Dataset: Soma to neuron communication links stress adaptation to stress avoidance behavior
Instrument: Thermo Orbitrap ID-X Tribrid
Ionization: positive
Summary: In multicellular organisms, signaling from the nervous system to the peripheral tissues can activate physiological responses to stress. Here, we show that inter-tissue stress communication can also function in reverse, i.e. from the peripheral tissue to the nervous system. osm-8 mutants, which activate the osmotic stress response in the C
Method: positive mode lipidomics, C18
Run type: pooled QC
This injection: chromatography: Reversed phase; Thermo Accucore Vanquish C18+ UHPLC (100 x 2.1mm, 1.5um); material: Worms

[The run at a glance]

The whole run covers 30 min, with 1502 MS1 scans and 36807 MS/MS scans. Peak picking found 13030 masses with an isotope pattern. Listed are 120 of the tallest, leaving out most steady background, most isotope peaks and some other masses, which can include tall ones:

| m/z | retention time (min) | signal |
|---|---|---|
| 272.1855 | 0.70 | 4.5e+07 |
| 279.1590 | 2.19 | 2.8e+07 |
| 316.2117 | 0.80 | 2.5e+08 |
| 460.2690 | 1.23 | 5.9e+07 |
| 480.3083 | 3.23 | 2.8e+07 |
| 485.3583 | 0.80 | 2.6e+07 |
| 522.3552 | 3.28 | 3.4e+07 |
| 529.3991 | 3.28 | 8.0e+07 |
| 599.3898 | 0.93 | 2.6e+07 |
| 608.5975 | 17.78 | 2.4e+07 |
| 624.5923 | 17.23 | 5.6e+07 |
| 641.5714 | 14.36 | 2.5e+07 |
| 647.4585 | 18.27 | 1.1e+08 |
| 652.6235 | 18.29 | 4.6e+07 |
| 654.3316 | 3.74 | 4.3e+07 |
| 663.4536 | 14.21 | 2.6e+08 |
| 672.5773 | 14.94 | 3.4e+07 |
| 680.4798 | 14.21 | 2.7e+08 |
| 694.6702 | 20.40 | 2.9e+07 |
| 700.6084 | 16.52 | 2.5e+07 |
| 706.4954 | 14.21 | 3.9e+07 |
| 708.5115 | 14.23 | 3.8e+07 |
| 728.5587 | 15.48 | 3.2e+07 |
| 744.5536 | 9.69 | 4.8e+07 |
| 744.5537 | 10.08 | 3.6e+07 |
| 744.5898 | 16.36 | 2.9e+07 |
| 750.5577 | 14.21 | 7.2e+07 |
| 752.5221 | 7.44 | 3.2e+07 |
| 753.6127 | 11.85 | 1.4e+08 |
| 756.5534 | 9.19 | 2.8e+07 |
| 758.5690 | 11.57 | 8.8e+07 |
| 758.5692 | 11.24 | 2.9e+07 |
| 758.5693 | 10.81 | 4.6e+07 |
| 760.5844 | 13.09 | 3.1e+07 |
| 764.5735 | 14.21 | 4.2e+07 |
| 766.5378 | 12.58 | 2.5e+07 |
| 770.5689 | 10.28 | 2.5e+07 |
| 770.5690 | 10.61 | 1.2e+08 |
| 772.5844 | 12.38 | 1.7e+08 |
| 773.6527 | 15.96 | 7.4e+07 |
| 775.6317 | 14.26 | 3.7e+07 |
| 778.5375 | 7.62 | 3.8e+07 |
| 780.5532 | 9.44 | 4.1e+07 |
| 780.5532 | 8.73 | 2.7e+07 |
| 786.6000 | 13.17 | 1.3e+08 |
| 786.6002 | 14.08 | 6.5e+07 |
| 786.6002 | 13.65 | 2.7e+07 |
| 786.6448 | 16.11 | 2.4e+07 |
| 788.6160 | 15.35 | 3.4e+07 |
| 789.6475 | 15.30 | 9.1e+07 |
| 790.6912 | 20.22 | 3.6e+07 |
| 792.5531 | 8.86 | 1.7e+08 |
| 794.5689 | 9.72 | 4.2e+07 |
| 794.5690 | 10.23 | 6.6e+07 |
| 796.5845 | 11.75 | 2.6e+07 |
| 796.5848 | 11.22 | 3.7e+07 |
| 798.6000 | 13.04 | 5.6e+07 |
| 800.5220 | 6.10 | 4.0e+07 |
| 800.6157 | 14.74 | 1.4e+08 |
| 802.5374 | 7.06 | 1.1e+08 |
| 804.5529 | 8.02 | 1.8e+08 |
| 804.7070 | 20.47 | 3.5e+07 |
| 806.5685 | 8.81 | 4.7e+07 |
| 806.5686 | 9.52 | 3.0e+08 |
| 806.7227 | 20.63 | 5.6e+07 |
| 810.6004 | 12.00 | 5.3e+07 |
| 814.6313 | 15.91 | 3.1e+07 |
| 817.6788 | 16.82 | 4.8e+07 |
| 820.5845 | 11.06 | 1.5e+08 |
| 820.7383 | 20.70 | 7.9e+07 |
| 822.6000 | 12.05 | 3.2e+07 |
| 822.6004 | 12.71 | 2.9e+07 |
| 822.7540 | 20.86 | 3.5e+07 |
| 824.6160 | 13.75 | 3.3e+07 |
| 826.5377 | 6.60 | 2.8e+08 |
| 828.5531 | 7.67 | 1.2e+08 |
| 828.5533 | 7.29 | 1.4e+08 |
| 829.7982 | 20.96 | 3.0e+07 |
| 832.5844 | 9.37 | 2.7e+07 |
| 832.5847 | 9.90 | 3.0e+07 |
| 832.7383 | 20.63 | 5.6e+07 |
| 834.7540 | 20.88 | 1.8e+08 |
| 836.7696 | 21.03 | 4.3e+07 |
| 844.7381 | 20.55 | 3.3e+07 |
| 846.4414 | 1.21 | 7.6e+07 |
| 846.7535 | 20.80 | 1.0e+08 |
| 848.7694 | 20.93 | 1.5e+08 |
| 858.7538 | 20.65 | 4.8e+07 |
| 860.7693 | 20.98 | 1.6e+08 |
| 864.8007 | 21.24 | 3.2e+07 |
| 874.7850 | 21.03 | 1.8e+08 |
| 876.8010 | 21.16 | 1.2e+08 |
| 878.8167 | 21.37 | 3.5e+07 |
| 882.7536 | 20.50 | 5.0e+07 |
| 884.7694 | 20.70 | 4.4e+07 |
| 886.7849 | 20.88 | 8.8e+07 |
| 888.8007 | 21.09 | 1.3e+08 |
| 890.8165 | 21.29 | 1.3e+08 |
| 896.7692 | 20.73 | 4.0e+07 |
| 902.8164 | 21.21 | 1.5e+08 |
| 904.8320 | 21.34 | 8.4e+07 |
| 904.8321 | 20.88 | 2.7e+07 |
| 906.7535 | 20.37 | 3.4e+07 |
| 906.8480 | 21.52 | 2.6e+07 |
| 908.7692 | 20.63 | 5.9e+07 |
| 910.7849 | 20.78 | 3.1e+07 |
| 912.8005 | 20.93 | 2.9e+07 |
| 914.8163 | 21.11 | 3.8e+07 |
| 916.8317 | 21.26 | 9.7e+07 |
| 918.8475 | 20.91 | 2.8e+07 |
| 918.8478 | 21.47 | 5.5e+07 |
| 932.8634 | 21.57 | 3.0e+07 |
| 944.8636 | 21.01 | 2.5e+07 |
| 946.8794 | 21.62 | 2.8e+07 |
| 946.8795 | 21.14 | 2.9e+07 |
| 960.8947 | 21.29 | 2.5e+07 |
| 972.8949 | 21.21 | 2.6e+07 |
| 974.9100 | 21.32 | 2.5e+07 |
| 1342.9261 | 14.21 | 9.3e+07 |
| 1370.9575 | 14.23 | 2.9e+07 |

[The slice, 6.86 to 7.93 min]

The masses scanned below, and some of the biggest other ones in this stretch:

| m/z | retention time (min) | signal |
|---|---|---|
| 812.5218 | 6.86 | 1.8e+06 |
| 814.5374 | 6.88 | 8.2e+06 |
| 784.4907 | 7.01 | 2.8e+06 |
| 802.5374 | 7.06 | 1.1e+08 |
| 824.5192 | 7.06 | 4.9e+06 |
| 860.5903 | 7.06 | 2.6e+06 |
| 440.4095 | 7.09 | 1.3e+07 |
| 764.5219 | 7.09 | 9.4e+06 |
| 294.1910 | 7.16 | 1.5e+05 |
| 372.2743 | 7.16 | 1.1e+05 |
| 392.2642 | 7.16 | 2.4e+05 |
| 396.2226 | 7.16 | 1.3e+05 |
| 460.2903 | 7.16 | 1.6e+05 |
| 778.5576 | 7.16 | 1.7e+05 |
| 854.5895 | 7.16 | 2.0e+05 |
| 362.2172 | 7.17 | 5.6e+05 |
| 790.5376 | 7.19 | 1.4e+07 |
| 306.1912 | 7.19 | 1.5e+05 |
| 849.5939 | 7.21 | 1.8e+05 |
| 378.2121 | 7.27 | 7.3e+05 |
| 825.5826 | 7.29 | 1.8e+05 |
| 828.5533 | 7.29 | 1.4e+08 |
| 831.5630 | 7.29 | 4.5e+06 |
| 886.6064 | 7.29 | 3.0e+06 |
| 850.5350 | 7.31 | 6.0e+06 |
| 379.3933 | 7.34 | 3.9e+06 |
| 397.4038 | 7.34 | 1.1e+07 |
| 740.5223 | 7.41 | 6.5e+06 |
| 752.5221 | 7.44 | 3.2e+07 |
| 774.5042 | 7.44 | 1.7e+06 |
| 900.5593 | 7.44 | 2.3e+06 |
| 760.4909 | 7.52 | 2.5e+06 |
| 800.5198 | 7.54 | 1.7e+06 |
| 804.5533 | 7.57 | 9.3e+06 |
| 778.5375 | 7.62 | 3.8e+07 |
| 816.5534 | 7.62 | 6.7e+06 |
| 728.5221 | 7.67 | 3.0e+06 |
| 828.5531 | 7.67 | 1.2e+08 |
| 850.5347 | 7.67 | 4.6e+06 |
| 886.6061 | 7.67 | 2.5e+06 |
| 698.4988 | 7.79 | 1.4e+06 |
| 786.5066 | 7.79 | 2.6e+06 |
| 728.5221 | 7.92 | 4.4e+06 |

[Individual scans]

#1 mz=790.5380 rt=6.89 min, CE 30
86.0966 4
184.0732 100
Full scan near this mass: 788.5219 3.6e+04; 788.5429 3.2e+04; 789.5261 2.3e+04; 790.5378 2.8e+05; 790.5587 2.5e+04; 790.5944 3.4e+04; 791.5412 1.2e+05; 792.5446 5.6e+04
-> The ion is C45H77NO8P+. (p = 0.97). Likely class: Glycerophospholipids.
Peaks: 86.0966: C5H12N+; 184.0732: C5H15NO4P+

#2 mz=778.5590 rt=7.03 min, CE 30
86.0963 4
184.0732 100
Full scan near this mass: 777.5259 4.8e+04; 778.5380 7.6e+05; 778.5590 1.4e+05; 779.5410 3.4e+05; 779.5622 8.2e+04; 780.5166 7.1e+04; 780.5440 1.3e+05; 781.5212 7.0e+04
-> Tentatively the lipid PC 33:1;O2 (C41H80NO10P, [M+H]+). (p = 0.57) The spectrum may be mixed.
Peaks: 184.0732: C5H15NO4P+

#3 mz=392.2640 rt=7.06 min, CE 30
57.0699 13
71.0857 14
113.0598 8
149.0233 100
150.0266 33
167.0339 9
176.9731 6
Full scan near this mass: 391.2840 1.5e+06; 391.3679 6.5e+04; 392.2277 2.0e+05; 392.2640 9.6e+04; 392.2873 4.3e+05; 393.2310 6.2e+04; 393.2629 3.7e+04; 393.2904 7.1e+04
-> Ion formula probably C19H38NO7+. This ion alone may not settle the call. (p = 0.67) The spectrum may be mixed.
Peaks: 57.0699: C4H9+; 71.0857: C5H11+; 113.0598: C6H9O2+; 149.0233: C8H5O3+; 167.0339: C8H7O4+

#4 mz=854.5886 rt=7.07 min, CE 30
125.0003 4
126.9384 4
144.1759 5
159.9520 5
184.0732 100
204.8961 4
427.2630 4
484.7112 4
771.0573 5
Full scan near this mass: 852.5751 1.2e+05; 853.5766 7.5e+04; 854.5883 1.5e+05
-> Tentatively the lipid PS 41:4 (C47H84NO10P, [M+H]+). This scan alone may not settle the call. (p = 0.67).
Peaks: 125.0003: C2H6O4P+; 184.0732: C5H15NO4P+; 427.2630: C30H35O2+

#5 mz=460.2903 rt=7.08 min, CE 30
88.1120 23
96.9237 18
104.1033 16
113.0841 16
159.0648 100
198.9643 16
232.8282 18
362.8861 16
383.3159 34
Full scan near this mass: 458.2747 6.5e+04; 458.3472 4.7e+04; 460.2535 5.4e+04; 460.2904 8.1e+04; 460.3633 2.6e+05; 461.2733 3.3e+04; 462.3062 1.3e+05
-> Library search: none. No confident formula. Low-mass fragments fit 159.0648 C7H11O4+, 88.1120 C5H14N+. The spectrum may be mixed.

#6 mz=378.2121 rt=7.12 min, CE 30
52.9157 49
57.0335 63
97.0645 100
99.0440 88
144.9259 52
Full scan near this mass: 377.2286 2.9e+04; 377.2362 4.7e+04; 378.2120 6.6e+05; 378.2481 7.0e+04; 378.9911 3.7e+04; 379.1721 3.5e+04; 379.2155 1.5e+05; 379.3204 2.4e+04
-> Ion C17H32NO8+, likely [M+NH4]+ of C17H28O8; structure open. This scan alone may not settle the call. (p = 0.86).
Structure candidates for C17H28O8 [M+NH4]+, most likely first: C(OCC(COCC1CO1)(COCC1CO1)COCC1CO1)C1CO1: 0.34; CCC(=O)OCC(COC(=O)CC)(COC(=O)CC)COC(=O)CC: 0.05; other: 0.61
Peaks: 57.0335: C3H5O+; 97.0645: C6H9O+; 99.0440: C5H7O2+

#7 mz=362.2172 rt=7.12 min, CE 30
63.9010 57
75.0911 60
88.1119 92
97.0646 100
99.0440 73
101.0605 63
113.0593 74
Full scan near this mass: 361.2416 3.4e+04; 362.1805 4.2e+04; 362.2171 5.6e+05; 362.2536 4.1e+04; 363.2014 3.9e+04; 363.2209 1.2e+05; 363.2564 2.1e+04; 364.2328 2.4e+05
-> Ion formula probably C17H32NO7+. This scan alone may not settle the call. (p = 0.89).
Peaks: 97.0646: C6H9O+; 99.0440: C5H7O2+; 101.0605: C5H9O2+; 113.0593: C6H9O2+

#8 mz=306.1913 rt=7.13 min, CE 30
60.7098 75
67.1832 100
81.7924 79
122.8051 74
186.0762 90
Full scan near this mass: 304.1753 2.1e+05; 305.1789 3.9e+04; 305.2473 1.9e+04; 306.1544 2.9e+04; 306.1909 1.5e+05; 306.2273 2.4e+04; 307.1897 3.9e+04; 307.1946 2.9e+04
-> Ion formula probably C14H28NO6+. This scan alone may not settle the call. Much of the strong signal is not assigned to this ion.

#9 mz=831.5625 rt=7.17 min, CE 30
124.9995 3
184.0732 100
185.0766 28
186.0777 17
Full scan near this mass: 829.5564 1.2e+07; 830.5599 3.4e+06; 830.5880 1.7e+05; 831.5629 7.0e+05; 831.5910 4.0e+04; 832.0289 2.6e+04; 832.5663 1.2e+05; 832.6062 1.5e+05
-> Ion formula probably C47H80N2O8P+. This ion alone may not settle the call. (p = 0.54).
Peaks: 184.0732: C5H15NO4P+

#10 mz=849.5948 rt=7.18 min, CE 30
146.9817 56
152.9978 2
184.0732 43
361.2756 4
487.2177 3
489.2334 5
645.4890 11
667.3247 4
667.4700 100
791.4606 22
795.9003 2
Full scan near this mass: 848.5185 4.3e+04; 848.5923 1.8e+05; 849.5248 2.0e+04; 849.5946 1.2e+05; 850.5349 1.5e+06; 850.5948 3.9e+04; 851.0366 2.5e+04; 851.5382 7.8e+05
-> Ion formula probably C44H86N2O11P+. This ion alone may not settle the call.

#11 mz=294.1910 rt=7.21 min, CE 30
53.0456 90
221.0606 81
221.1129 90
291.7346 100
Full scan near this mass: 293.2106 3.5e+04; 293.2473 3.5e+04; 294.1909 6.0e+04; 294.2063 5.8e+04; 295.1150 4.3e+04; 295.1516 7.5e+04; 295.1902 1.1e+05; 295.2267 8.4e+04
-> Ion formula probably C13H28NO6+. May be an in-source fragment. Much of the strong signal is not assigned to this ion.

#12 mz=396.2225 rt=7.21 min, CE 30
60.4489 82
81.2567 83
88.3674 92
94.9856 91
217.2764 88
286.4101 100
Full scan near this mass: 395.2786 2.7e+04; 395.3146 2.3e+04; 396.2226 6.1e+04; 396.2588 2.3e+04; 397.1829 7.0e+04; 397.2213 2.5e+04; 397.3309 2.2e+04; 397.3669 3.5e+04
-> Ion formula probably C17H34NO9+. This ion alone may not settle the call. Much of the strong signal is not assigned to this ion.

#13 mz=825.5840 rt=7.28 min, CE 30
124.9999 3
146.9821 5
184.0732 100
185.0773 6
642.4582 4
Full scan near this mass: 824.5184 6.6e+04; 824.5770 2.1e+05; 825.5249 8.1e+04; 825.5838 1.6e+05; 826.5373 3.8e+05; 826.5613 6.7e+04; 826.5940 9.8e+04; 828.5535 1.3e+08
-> Likely the lipid PC 38:5;O (C46H82NO9P, [M+H]+). What was isolated is the M+1 isotope of that ion. (p = 0.77)

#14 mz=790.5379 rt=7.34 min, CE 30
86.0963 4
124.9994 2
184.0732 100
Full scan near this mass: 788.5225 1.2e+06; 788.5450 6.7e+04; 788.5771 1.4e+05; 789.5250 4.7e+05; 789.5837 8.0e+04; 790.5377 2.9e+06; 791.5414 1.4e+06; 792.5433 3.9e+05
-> The ion is C45H77NO8P+. (p = 1.00). Likely class: Glycerophospholipids.
Peaks: 184.0732: C5H15NO4P+

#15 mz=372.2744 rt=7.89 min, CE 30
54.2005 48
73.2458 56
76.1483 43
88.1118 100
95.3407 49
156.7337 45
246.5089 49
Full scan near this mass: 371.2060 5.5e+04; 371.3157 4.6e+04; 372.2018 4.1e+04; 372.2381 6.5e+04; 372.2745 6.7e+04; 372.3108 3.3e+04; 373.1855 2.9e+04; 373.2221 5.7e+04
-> Ion formula probably C20H38NO5+. This scan alone may not settle the call. Much of the strong signal is not assigned to this ion. The spectrum may be mixed.

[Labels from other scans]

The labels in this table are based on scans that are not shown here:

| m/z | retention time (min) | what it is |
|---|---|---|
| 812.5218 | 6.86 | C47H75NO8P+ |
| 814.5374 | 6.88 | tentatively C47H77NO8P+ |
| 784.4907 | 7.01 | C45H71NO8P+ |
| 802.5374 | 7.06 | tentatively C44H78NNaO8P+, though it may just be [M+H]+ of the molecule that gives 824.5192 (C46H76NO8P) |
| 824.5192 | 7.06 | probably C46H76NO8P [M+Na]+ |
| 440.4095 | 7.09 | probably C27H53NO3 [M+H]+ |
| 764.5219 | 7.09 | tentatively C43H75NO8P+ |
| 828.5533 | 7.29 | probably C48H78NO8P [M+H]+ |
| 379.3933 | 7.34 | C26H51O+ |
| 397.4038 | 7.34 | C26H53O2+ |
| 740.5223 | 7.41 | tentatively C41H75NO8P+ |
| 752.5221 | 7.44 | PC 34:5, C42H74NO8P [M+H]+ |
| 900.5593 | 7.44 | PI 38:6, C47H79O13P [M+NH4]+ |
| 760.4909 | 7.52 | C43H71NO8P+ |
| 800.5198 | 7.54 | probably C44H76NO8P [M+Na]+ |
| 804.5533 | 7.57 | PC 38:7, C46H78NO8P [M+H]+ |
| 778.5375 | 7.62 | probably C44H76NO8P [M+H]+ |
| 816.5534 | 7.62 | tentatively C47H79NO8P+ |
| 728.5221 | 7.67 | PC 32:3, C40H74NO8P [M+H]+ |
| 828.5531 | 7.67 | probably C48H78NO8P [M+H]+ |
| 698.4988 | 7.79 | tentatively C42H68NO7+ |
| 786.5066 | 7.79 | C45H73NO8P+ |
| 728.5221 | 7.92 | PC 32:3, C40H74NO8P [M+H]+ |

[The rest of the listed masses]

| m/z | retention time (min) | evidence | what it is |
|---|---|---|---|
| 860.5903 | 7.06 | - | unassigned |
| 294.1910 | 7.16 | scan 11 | tentatively C13H28NO6+ (the spectrum may be mixed) |
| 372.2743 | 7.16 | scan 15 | tentatively C20H38NO5+ (the spectrum may be mixed) |
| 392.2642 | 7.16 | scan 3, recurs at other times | tentatively C19H38NO7+ (the spectrum may be mixed) (perhaps background, or a peak's tail) |
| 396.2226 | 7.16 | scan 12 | tentatively C17H34NO9+ (the spectrum may be mixed) |
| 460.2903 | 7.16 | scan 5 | unassigned |
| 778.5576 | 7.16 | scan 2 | tentatively PC 33:1;O2, C41H80NO10P [M+H]+ (the spectrum may be mixed) |
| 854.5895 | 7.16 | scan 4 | tentatively PS 41:4, C47H84NO10P [M+H]+ |
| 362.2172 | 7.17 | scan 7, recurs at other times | tentatively C17H32NO7+ (perhaps background, or a peak's tail) |
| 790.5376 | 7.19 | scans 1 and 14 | C45H77NO8P+ |
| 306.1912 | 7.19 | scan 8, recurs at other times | tentatively C14H28NO6+ (the spectrum may be mixed) (perhaps background, or a peak's tail) |
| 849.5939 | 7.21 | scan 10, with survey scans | probably an isotope peak of 848.5914, and not the ion that its scan alone suggests |
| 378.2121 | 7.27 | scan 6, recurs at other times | probably C17H28O8 [M+NH4]+ (perhaps background, or a peak's tail) |
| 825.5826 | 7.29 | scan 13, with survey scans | probably an isotope peak of 824.5779 |
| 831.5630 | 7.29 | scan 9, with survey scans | probably an isotope peak of 828.5533, and not the ion that its scan alone suggests |
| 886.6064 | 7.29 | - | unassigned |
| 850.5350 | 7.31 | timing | probably [M+Na]+ of the molecule that gives 828.5533 (C48H78NO8P) |
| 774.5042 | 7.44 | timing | probably [M+Na]+ of the molecule that gives 752.5221 (PC 34:5) |
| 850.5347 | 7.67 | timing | probably [M+Na]+ of the molecule that gives 828.5531 (C48H78NO8P) |
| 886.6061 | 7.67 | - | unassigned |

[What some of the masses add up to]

- At 7.29 min, 2 masses probably come from one molecule, C48H78NO8P: 828.5533 [M+H]+ and 850.5350 [M+Na]+.
- At 7.44 min, 2 masses probably come from one molecule, PC 34:5 (C42H74NO8P): 752.5221 [M+H]+ and 774.5042 [M+Na]+.
- At 7.67 min, 2 masses probably come from one molecule, C48H78NO8P: 828.5531 [M+H]+ and 850.5347 [M+Na]+.